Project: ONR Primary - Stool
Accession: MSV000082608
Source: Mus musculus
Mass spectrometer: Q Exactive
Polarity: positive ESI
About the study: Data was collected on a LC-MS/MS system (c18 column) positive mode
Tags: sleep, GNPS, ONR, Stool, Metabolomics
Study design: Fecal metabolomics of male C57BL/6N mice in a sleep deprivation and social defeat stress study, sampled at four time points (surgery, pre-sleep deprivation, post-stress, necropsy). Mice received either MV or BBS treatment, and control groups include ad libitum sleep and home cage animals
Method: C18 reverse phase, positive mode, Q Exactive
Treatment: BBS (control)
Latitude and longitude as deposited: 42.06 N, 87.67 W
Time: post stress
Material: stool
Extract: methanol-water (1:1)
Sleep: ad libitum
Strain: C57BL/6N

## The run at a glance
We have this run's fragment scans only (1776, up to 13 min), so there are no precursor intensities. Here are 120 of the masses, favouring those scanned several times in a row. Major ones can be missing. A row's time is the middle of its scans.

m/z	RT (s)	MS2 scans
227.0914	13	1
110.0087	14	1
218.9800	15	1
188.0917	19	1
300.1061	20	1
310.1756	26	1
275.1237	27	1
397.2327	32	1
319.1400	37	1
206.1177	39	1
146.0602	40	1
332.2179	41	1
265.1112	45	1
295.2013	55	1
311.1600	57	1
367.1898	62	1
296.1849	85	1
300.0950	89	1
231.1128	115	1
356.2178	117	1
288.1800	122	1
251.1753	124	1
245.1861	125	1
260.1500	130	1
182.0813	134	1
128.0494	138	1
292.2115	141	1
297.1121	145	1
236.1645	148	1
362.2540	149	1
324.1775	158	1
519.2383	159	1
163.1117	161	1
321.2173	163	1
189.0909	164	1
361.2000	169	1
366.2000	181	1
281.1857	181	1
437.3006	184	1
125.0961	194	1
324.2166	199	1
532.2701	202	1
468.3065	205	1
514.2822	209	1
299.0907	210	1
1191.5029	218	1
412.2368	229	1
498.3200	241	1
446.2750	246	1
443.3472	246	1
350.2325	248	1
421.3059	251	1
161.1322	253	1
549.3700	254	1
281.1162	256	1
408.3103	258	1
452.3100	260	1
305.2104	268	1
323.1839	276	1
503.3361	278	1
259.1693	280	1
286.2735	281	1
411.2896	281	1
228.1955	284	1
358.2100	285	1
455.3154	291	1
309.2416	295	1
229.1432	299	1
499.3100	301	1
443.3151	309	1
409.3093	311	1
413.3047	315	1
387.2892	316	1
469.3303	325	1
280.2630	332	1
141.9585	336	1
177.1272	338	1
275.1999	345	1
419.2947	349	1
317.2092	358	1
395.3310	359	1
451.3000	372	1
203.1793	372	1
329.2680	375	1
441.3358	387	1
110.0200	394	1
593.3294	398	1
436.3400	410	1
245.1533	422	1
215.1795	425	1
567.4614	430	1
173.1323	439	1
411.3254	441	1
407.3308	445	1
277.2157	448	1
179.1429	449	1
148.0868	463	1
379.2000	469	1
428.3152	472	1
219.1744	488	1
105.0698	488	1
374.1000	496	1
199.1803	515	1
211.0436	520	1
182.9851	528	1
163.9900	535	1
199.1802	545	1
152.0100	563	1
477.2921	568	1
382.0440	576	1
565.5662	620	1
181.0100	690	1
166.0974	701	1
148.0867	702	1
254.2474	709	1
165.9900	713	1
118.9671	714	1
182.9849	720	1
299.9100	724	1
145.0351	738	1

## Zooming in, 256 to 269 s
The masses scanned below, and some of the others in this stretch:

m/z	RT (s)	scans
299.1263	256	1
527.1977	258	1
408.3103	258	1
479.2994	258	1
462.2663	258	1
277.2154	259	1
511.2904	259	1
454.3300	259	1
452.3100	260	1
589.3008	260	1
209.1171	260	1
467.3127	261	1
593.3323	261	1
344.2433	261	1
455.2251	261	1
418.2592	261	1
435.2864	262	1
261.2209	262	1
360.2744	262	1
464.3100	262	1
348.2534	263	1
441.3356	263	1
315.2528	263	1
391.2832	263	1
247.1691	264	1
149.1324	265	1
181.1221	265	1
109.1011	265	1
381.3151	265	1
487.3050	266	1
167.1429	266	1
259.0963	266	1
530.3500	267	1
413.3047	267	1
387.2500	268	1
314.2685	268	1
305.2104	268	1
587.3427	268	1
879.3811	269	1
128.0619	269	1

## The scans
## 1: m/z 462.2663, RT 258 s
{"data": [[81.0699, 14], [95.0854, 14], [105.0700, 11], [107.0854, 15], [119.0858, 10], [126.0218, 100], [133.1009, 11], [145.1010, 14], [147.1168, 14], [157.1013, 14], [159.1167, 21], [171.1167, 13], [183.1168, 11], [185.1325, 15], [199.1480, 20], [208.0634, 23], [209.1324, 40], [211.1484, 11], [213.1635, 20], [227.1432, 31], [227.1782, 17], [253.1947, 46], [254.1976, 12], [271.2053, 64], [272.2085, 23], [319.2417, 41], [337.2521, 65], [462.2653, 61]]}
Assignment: Best ion formula, uncertain: C26H40NO4S+.
Peak assignments:
  81.0699 = C6H9+
  95.0854 = C7H11+
  105.0700 = C8H9+
  107.0854 = C8H11+
  119.0858 = C9H11+
  126.0218 = C2H8NO3S+
  133.1009 = C10H13+
  145.1010 = C11H13+
  147.1168 = C11H15+
  157.1013 = C12H13+
  159.1167 = C12H15+
  171.1167 = C13H15+
  183.1168 = C14H15+
  185.1325 = C14H17+
  199.1480 = C15H19+
  208.0634 = C7H14NO4S+
  209.1324 = C16H17+
  211.1484 = C16H19+
  213.1635 = C16H21+
  227.1432 = C16H19O+
  253.1947 = C19H25+
  271.2053 = C19H27O+
  319.2417 = C24H31+
  337.2521 = C24H33O+
  462.2653 = C26H40NO4S+ precursor

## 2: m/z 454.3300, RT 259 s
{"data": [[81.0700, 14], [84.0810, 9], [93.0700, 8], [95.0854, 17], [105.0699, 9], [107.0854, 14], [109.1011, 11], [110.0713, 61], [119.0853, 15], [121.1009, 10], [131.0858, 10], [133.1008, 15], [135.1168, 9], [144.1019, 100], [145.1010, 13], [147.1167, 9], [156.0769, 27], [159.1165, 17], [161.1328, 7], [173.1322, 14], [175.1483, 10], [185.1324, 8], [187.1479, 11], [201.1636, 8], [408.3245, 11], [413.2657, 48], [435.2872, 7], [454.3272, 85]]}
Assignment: Losses from the precursor: CH2O2 to 408.3245. Small ions: 173.1322 C13H17+, 161.1328 C12H17+, 159.1165 C12H15+, 156.0769 C6H10N3O2+, 147.1167 C11H15+, 145.1010 C11H13+, 144.1019 C7H14NO2+, 135.1168 C10H15+, 133.1008 C10H13+, 131.0858 C10H11+, 121.1009 C9H13+, 119.0853 C9H11+, 110.0713 C5H8N3+, 109.1011 C8H13+, 107.0854 C8H11+, 105.0699 C8H9+, 95.0854 C7H11+, 93.0700 C7H9+, 84.0810 C5H10N+, 81.0700 C6H9+.

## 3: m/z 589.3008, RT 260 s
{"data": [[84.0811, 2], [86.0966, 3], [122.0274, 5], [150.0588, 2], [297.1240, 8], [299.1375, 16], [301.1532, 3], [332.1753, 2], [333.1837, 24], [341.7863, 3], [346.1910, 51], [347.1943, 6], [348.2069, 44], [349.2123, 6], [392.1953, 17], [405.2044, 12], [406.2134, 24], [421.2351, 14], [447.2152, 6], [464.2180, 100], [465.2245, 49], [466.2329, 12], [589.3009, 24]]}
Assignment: Likely formula C33H40N4O6 ([M+H]+, ion C33H41N4O6+).
Peak assignments:
  297.1240 = C17H17N2O3+
  346.1910 = C22H24N3O+
  348.2069 = C22H26N3O+
  392.1953 = C23H26N3O3+
  406.2134 = C24H28N3O3+
  421.2351 = C25H31N3O3+•
  464.2180 = C26H30N3O5+
  465.2245 = C26H31N3O5+•
  466.2329 = C26H32N3O5+
  589.3009 = C33H41N4O6+ precursor
Structure candidates for C33H40N4O6 [M+H]+, most likely first:
  CC=C1C(=CC2=NC(=Cc3[nH]c(CC4NC(=O)C(CC)=C4C)c(C)c3CCC(=O)O)C(CCC(=O)O)=C2C)NC(=O)C1C (in silico): 10%
  none of these: 90%

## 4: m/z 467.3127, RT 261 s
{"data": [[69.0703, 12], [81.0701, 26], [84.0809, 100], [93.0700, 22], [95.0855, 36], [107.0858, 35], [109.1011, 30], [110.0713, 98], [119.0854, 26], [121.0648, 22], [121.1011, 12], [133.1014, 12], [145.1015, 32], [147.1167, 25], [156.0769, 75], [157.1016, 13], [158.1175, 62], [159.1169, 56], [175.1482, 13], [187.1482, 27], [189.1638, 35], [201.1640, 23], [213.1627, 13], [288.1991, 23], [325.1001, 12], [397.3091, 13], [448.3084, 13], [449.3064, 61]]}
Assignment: Small ions: 159.1169 C12H15+, 158.1175 C8H16NO2+, 157.1016 C12H13+, 156.0769 C6H10N3O2+, 147.1167 C11H15+, 145.1015 C11H13+, 133.1014 C10H13+, 121.1011 C9H13+, 121.0648 C8H9O+, 119.0854 C9H11+, 110.0713 C5H8N3+, 109.1011 C8H13+, 107.0858 C8H11+, 95.0855 C7H11+, 93.0700 C7H9+, 84.0809 C5H10N+, 81.0701 C6H9+, 69.0703 C5H9+.

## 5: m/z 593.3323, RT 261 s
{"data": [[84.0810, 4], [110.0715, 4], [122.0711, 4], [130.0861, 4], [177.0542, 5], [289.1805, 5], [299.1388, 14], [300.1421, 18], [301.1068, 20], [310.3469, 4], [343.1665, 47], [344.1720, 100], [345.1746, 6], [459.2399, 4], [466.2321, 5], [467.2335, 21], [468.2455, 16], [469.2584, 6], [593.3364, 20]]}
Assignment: Likely formula C33H44N4O6 ([M+H]+, ion C33H45N4O6+).
Peak assignments:
  84.0810 = C5H10N+
  110.0715 = C5H8N3+
  177.0542 = C10H9O3+
  289.1805 = C18H25O3+
  299.1388 = C17H19N2O3+
  300.1421 = C12H20N4O5+•
  301.1068 = C17H17O5+
  343.1665 = C19H23N2O4+
  344.1720 = C19H24N2O4+•
  459.2399 = C27H31N4O3+
  466.2321 = C26H32N3O5+
  467.2335 = C30H31N2O3+
  469.2584 = C28H37O6+
  593.3364 = C33H45N4O6+ precursor
Structure candidates for C33H44N4O6 [M+H]+, most likely first:
  Urobilinogen, CCC1=C(C)C(Cc2[nH]c(Cc3[nH]c(CC4NC(=O)C(C)=C4CC)c(C)c3CCC(=O)O)c(CCC(=O)O)c2C)NC1=O: 51%
  CCC=C(C)C(Cc1[nH]c(C=C2N=C(CC3NC(=O)C(C)=C3CC)C(C)=C2CCC(=O)O)c(CCC(=O)O)c1C)NC=O: 9%
  none of these: 40%

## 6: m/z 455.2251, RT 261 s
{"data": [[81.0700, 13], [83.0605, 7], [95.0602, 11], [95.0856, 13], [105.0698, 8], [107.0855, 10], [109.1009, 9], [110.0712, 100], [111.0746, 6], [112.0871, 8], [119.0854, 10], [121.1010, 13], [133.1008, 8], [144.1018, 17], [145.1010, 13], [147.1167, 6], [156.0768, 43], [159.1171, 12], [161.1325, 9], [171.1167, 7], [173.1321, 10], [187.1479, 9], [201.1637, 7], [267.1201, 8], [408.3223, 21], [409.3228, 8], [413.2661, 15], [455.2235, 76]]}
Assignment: Small ions: 173.1321 C13H17+, 171.1167 C13H15+, 161.1325 C12H17+, 159.1171 C12H15+, 156.0768 C6H10N3O2+, 147.1167 C11H15+, 145.1010 C11H13+, 144.1018 C7H14NO2+, 133.1008 C10H13+, 121.1010 C9H13+, 119.0854 C9H11+, 112.0871 C5H10N3+, 110.0712 C5H8N3+, 109.1009 C8H13+, 107.0855 C8H11+, 105.0698 C8H9+, 95.0856 C7H11+, 95.0602 C5H7N2+, 83.0605 C4H7N2+, 81.0700 C6H9+.

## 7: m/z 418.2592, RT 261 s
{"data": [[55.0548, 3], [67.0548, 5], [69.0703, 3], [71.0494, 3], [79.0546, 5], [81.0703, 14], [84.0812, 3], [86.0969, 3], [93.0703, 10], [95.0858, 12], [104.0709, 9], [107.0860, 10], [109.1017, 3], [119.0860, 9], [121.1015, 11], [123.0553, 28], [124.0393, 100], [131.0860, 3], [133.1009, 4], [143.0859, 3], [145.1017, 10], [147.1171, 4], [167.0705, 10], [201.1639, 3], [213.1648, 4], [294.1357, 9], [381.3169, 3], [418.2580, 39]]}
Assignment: Small ions: 167.0705 C9H11O3+, 145.1017 C11H13+, 124.0393 C6H6NO2+, 123.0553 C6H7N2O+, 121.1015 C9H13+, 119.0860 C9H11+, 107.0860 C8H11+, 104.0709 C4H10NO2+, 95.0858 C7H11+, 93.0703 C7H9+, 81.0703 C6H9+.

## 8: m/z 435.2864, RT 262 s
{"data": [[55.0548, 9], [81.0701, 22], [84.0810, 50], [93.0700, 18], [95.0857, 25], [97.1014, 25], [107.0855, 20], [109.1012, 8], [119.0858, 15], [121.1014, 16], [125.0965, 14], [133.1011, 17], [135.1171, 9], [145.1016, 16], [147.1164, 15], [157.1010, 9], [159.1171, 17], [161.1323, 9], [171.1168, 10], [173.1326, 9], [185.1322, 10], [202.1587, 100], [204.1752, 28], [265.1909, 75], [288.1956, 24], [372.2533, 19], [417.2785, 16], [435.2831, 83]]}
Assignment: Formula candidates: C24H39N2O5+ 0.80. If C24H39N2O5+: peaks explained: 372.2533 C23H34NO3+, 288.1956 C18H26NO2+, 265.1909 C15H25N2O2+, 204.1752 C14H22N+, 202.1587 C14H20N+, 185.1322 C14H17+, 173.1326 C13H17+, 171.1168 C13H15+, 161.1323 C12H17+, 159.1171 C12H15+, 157.1010 C12H13+, 147.1164 C11H15+, 145.1016 C11H13+, 135.1171 C10H15+, 133.1011 C10H13+, 125.0965 C8H13O+, 121.1014 C9H13+, 119.0858 C9H11+, 109.1012 C8H13+, 107.0855 C8H11+, 97.1014 C7H13+, 95.0857 C7H11+, 93.0700 C7H9+, 84.0810 C5H10N+, 81.0701 C6H9+, 55.0548 C4H7+.

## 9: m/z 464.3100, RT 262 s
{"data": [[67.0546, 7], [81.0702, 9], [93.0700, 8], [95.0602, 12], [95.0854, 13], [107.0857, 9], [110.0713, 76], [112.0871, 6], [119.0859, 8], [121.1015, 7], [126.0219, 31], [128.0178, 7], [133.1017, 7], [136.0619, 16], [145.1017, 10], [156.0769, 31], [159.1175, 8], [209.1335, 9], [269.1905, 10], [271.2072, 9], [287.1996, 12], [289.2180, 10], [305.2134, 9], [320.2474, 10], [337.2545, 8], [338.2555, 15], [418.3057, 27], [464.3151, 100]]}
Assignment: Losses from the precursor: CH2O2 to 418.3057. Small ions: 156.0769 C6H10N3O2+, 145.1017 C11H13+, 136.0619 C5H6N5+, 133.1017 C10H13+, 121.1015 C9H13+, 119.0859 C9H11+, 112.0871 C5H10N3+, 110.0713 C5H8N3+, 107.0857 C8H11+, 95.0854 C7H11+, 95.0602 C5H7N2+, 93.0700 C7H9+, 81.0702 C6H9+, 67.0546 C5H7+.

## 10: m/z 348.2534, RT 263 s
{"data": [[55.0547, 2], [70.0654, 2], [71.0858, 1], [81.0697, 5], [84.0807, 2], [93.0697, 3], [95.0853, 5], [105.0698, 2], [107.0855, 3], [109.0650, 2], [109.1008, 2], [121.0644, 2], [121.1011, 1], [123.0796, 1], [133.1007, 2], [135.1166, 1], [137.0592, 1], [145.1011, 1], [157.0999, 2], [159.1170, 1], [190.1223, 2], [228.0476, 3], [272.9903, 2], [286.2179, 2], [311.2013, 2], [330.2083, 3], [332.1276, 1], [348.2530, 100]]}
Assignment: The ion is C21H34NO3+.
Peak assignments:
  55.0547 = C4H7+
  71.0858 = C5H11+
  81.0697 = C6H9+
  93.0697 = C7H9+
  95.0853 = C7H11+
  105.0698 = C8H9+
  107.0855 = C8H11+
  109.0650 = C7H9O+
  109.1008 = C8H13+
  121.0644 = C8H9O+
  121.1011 = C9H13+
  123.0796 = C8H11O+
  133.1007 = C10H13+
  135.1166 = C10H15+
  137.0592 = C8H9O2+
  145.1011 = C11H13+
  159.1170 = C12H15+
  190.1223 = C12H16NO+
  348.2530 = C21H34NO3+ precursor

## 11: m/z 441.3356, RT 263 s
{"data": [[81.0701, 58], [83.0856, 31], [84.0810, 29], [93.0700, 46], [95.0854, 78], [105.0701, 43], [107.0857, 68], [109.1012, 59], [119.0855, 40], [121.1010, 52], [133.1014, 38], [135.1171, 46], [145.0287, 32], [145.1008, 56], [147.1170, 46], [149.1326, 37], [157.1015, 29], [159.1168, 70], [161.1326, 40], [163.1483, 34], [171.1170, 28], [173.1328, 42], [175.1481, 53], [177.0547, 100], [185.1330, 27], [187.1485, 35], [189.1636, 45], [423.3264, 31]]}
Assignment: Losses from the precursor: H2O to 423.3264. Small ions: 173.1328 C13H17+, 171.1170 C13H15+, 163.1483 C12H19+, 161.1326 C12H17+, 159.1168 C12H15+, 157.1015 C12H13+, 149.1326 C11H17+, 147.1170 C11H15+, 145.1008 C11H13+, 135.1171 C10H15+, 133.1014 C10H13+, 121.1010 C9H13+, 119.0855 C9H11+, 109.1012 C8H13+, 107.0857 C8H11+, 105.0701 C8H9+, 95.0854 C7H11+, 93.0700 C7H9+, 84.0810 C5H10N+, 83.0856 C6H11+, 81.0701 C6H9+.

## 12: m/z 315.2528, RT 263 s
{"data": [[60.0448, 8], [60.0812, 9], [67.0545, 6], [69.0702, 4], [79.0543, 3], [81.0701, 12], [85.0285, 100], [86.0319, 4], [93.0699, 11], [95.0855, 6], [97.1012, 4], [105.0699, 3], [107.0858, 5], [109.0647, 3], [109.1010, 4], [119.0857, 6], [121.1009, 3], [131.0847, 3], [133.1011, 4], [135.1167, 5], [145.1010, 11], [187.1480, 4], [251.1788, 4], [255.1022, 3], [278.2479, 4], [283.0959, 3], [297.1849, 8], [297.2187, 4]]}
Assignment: Best ion formula, uncertain: C18H35O4+. This ion alone may not settle the call.
Peak assignments:
  67.0545 = C5H7+
  81.0701 = C6H9+
  85.0285 = C4H5O2+
  93.0699 = C7H9+
  95.0855 = C7H11+
  107.0858 = C8H11+
  109.1010 = C8H13+
  119.0857 = C9H11+
  135.1167 = C10H15+
  145.1010 = C11H13+

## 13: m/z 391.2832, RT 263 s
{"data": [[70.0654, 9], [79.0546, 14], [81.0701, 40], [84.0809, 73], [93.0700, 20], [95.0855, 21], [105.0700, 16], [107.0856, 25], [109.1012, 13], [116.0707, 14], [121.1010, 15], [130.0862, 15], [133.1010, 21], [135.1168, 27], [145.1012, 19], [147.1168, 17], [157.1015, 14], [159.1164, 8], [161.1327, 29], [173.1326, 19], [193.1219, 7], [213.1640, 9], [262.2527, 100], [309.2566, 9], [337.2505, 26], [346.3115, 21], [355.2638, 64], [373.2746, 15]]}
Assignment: Small ions: 173.1326 C13H17+, 161.1327 C12H17+, 159.1164 C12H15+, 157.1015 C12H13+, 147.1168 C11H15+, 145.1012 C11H13+, 135.1168 C10H15+, 133.1010 C10H13+, 130.0862 C6H12NO2+, 121.1010 C9H13+, 116.0707 C5H10NO2+, 109.1012 C8H13+, 107.0856 C8H11+, 105.0700 C8H9+, 95.0855 C7H11+, 93.0700 C7H9+, 84.0809 C5H10N+, 81.0701 C6H9+, 79.0546 C6H7+, 70.0654 C4H8N+.

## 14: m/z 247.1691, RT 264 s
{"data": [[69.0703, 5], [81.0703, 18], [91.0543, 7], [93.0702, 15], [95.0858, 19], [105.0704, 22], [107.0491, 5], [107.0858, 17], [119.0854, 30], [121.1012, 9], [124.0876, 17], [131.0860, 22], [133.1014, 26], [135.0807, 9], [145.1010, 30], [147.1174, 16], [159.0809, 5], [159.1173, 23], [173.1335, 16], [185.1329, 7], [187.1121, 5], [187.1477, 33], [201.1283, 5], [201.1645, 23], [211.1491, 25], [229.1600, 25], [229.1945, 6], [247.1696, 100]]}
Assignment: Possibly a dimer of the ion at 124.0876. Losses from the precursor: H2O to 229.1600, 2 H2O to 211.1491, CH2O2 to 201.1645, C2H4O2 to 187.1477. Small ions: 159.1173 C12H15+, 147.1174 C11H15+, 145.1010 C11H13+, 135.0807 C9H11O+, 133.1014 C10H13+, 131.0860 C10H11+, 121.1012 C9H13+, 119.0854 C9H11+, 107.0858 C8H11+, 107.0491 C7H7O+, 105.0704 C8H9+, 95.0858 C7H11+, 93.0702 C7H9+, 91.0543 C7H7+, 81.0703 C6H9+, 69.0703 C5H9+.

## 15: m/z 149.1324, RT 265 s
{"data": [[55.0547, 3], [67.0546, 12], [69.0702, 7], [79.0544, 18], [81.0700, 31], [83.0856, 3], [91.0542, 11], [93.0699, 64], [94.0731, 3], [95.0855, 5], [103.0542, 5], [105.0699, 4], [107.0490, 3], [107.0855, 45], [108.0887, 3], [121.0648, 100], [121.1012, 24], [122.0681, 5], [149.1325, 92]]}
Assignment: The ion is C11H17+.
Peak assignments:
  67.0546 = C5H7+ loss of C6H10
  69.0702 = C5H9+ loss of C6H8
  79.0544 = C6H7+ loss of C5H10
  81.0700 = C6H9+ loss of C5H8
  91.0542 = C7H7+ loss of C4H10
  93.0699 = C7H9+ loss of C4H8
  95.0855 = C7H11+ loss of C4H6
  105.0699 = C8H9+ loss of C3H8
  107.0855 = C8H11+ loss of C3H6
  121.1012 = C9H13+ loss of C2H4
  149.1325 = C11H17+ precursor

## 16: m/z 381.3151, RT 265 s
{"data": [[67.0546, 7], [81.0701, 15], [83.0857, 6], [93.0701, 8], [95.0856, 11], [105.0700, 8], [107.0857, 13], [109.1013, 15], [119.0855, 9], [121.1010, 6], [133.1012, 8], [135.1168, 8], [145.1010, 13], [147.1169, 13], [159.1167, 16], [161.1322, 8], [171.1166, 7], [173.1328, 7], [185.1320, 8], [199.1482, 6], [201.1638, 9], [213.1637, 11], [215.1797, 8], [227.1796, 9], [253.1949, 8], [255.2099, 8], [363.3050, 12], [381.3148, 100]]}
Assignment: Losses from the precursor: H2O to 363.3050. Small ions: 173.1328 C13H17+, 171.1166 C13H15+, 161.1322 C12H17+, 159.1167 C12H15+, 147.1169 C11H15+, 145.1010 C11H13+, 135.1168 C10H15+, 133.1012 C10H13+, 121.1010 C9H13+, 119.0855 C9H11+, 109.1013 C8H13+, 107.0857 C8H11+, 105.0700 C8H9+, 95.0856 C7H11+, 93.0701 C7H9+, 83.0857 C6H11+, 81.0701 C6H9+, 67.0546 C5H7+.

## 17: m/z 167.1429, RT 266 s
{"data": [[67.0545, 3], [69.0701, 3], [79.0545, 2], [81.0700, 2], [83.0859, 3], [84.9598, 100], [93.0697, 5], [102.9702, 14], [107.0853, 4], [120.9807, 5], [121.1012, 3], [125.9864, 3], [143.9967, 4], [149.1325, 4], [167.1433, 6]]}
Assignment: The ion is C11H19O+. Much of the strong signal is not assigned to this ion.

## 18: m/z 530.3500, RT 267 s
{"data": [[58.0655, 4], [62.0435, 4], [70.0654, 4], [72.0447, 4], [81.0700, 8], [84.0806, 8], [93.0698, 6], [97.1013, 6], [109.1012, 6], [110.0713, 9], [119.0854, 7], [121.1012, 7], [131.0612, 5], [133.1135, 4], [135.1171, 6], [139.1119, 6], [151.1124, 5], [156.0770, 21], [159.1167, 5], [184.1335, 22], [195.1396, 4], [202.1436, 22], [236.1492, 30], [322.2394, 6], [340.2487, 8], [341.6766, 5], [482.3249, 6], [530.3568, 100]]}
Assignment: Small ions: 159.1167 C12H15+, 156.0770 C6H10N3O2+, 139.1119 C9H15O+, 135.1171 C10H15+, 121.1012 C9H13+, 119.0854 C9H11+, 110.0713 C5H8N3+, 109.1012 C8H13+, 97.1013 C7H13+, 93.0698 C7H9+, 84.0806 C5H10N+, 81.0700 C6H9+, 72.0447 C3H6NO+, 70.0654 C4H8N+, 58.0655 C3H8N+.

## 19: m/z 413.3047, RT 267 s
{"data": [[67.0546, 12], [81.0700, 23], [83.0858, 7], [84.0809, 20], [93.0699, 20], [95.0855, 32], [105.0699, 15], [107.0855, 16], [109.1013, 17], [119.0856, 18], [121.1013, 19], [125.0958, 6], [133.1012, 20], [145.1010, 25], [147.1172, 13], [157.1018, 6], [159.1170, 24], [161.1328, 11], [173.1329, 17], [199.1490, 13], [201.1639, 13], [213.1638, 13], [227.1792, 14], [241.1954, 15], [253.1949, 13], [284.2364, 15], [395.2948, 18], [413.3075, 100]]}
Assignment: Losses from the precursor: H2O to 395.2948. Small ions: 173.1329 C13H17+, 161.1328 C12H17+, 159.1170 C12H15+, 157.1018 C12H13+, 147.1172 C11H15+, 145.1010 C11H13+, 133.1012 C10H13+, 125.0958 C8H13O+, 121.1013 C9H13+, 119.0856 C9H11+, 109.1013 C8H13+, 107.0855 C8H11+, 105.0699 C8H9+, 95.0855 C7H11+, 93.0699 C7H9+, 84.0809 C5H10N+, 83.0858 C6H11+, 81.0700 C6H9+, 67.0546 C5H7+.

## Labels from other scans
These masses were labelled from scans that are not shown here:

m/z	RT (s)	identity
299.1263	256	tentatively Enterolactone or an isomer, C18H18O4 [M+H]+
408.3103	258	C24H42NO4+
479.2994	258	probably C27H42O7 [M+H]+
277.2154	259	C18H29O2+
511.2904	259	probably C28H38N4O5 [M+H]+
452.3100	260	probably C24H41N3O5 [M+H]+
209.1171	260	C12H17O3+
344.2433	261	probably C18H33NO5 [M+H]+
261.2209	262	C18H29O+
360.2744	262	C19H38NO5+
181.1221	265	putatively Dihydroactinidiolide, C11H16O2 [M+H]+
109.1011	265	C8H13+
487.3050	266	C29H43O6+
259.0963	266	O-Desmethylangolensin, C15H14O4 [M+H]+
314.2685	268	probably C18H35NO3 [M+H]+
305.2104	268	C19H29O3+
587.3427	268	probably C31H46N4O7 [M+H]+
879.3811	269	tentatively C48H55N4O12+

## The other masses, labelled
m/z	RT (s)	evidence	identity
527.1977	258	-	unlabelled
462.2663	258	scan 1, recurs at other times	tentatively C26H40NO4S+ (perhaps background, or a peak's tail)
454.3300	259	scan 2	unlabelled
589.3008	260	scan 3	probably C33H40N4O6 [M+H]+
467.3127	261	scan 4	unlabelled
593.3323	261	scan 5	probably C33H44N4O6 [M+H]+
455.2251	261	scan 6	unlabelled
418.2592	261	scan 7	unlabelled
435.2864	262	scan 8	unlabelled
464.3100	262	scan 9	unlabelled
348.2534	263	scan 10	C21H34NO3+
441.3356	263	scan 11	unlabelled
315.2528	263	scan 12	tentatively C18H35O4+
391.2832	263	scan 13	unlabelled
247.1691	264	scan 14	unlabelled
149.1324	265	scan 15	C11H17+
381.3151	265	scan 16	unlabelled
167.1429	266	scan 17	probably C11H19O+ (the spectrum may be mixed)
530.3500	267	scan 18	unlabelled
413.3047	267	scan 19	unlabelled
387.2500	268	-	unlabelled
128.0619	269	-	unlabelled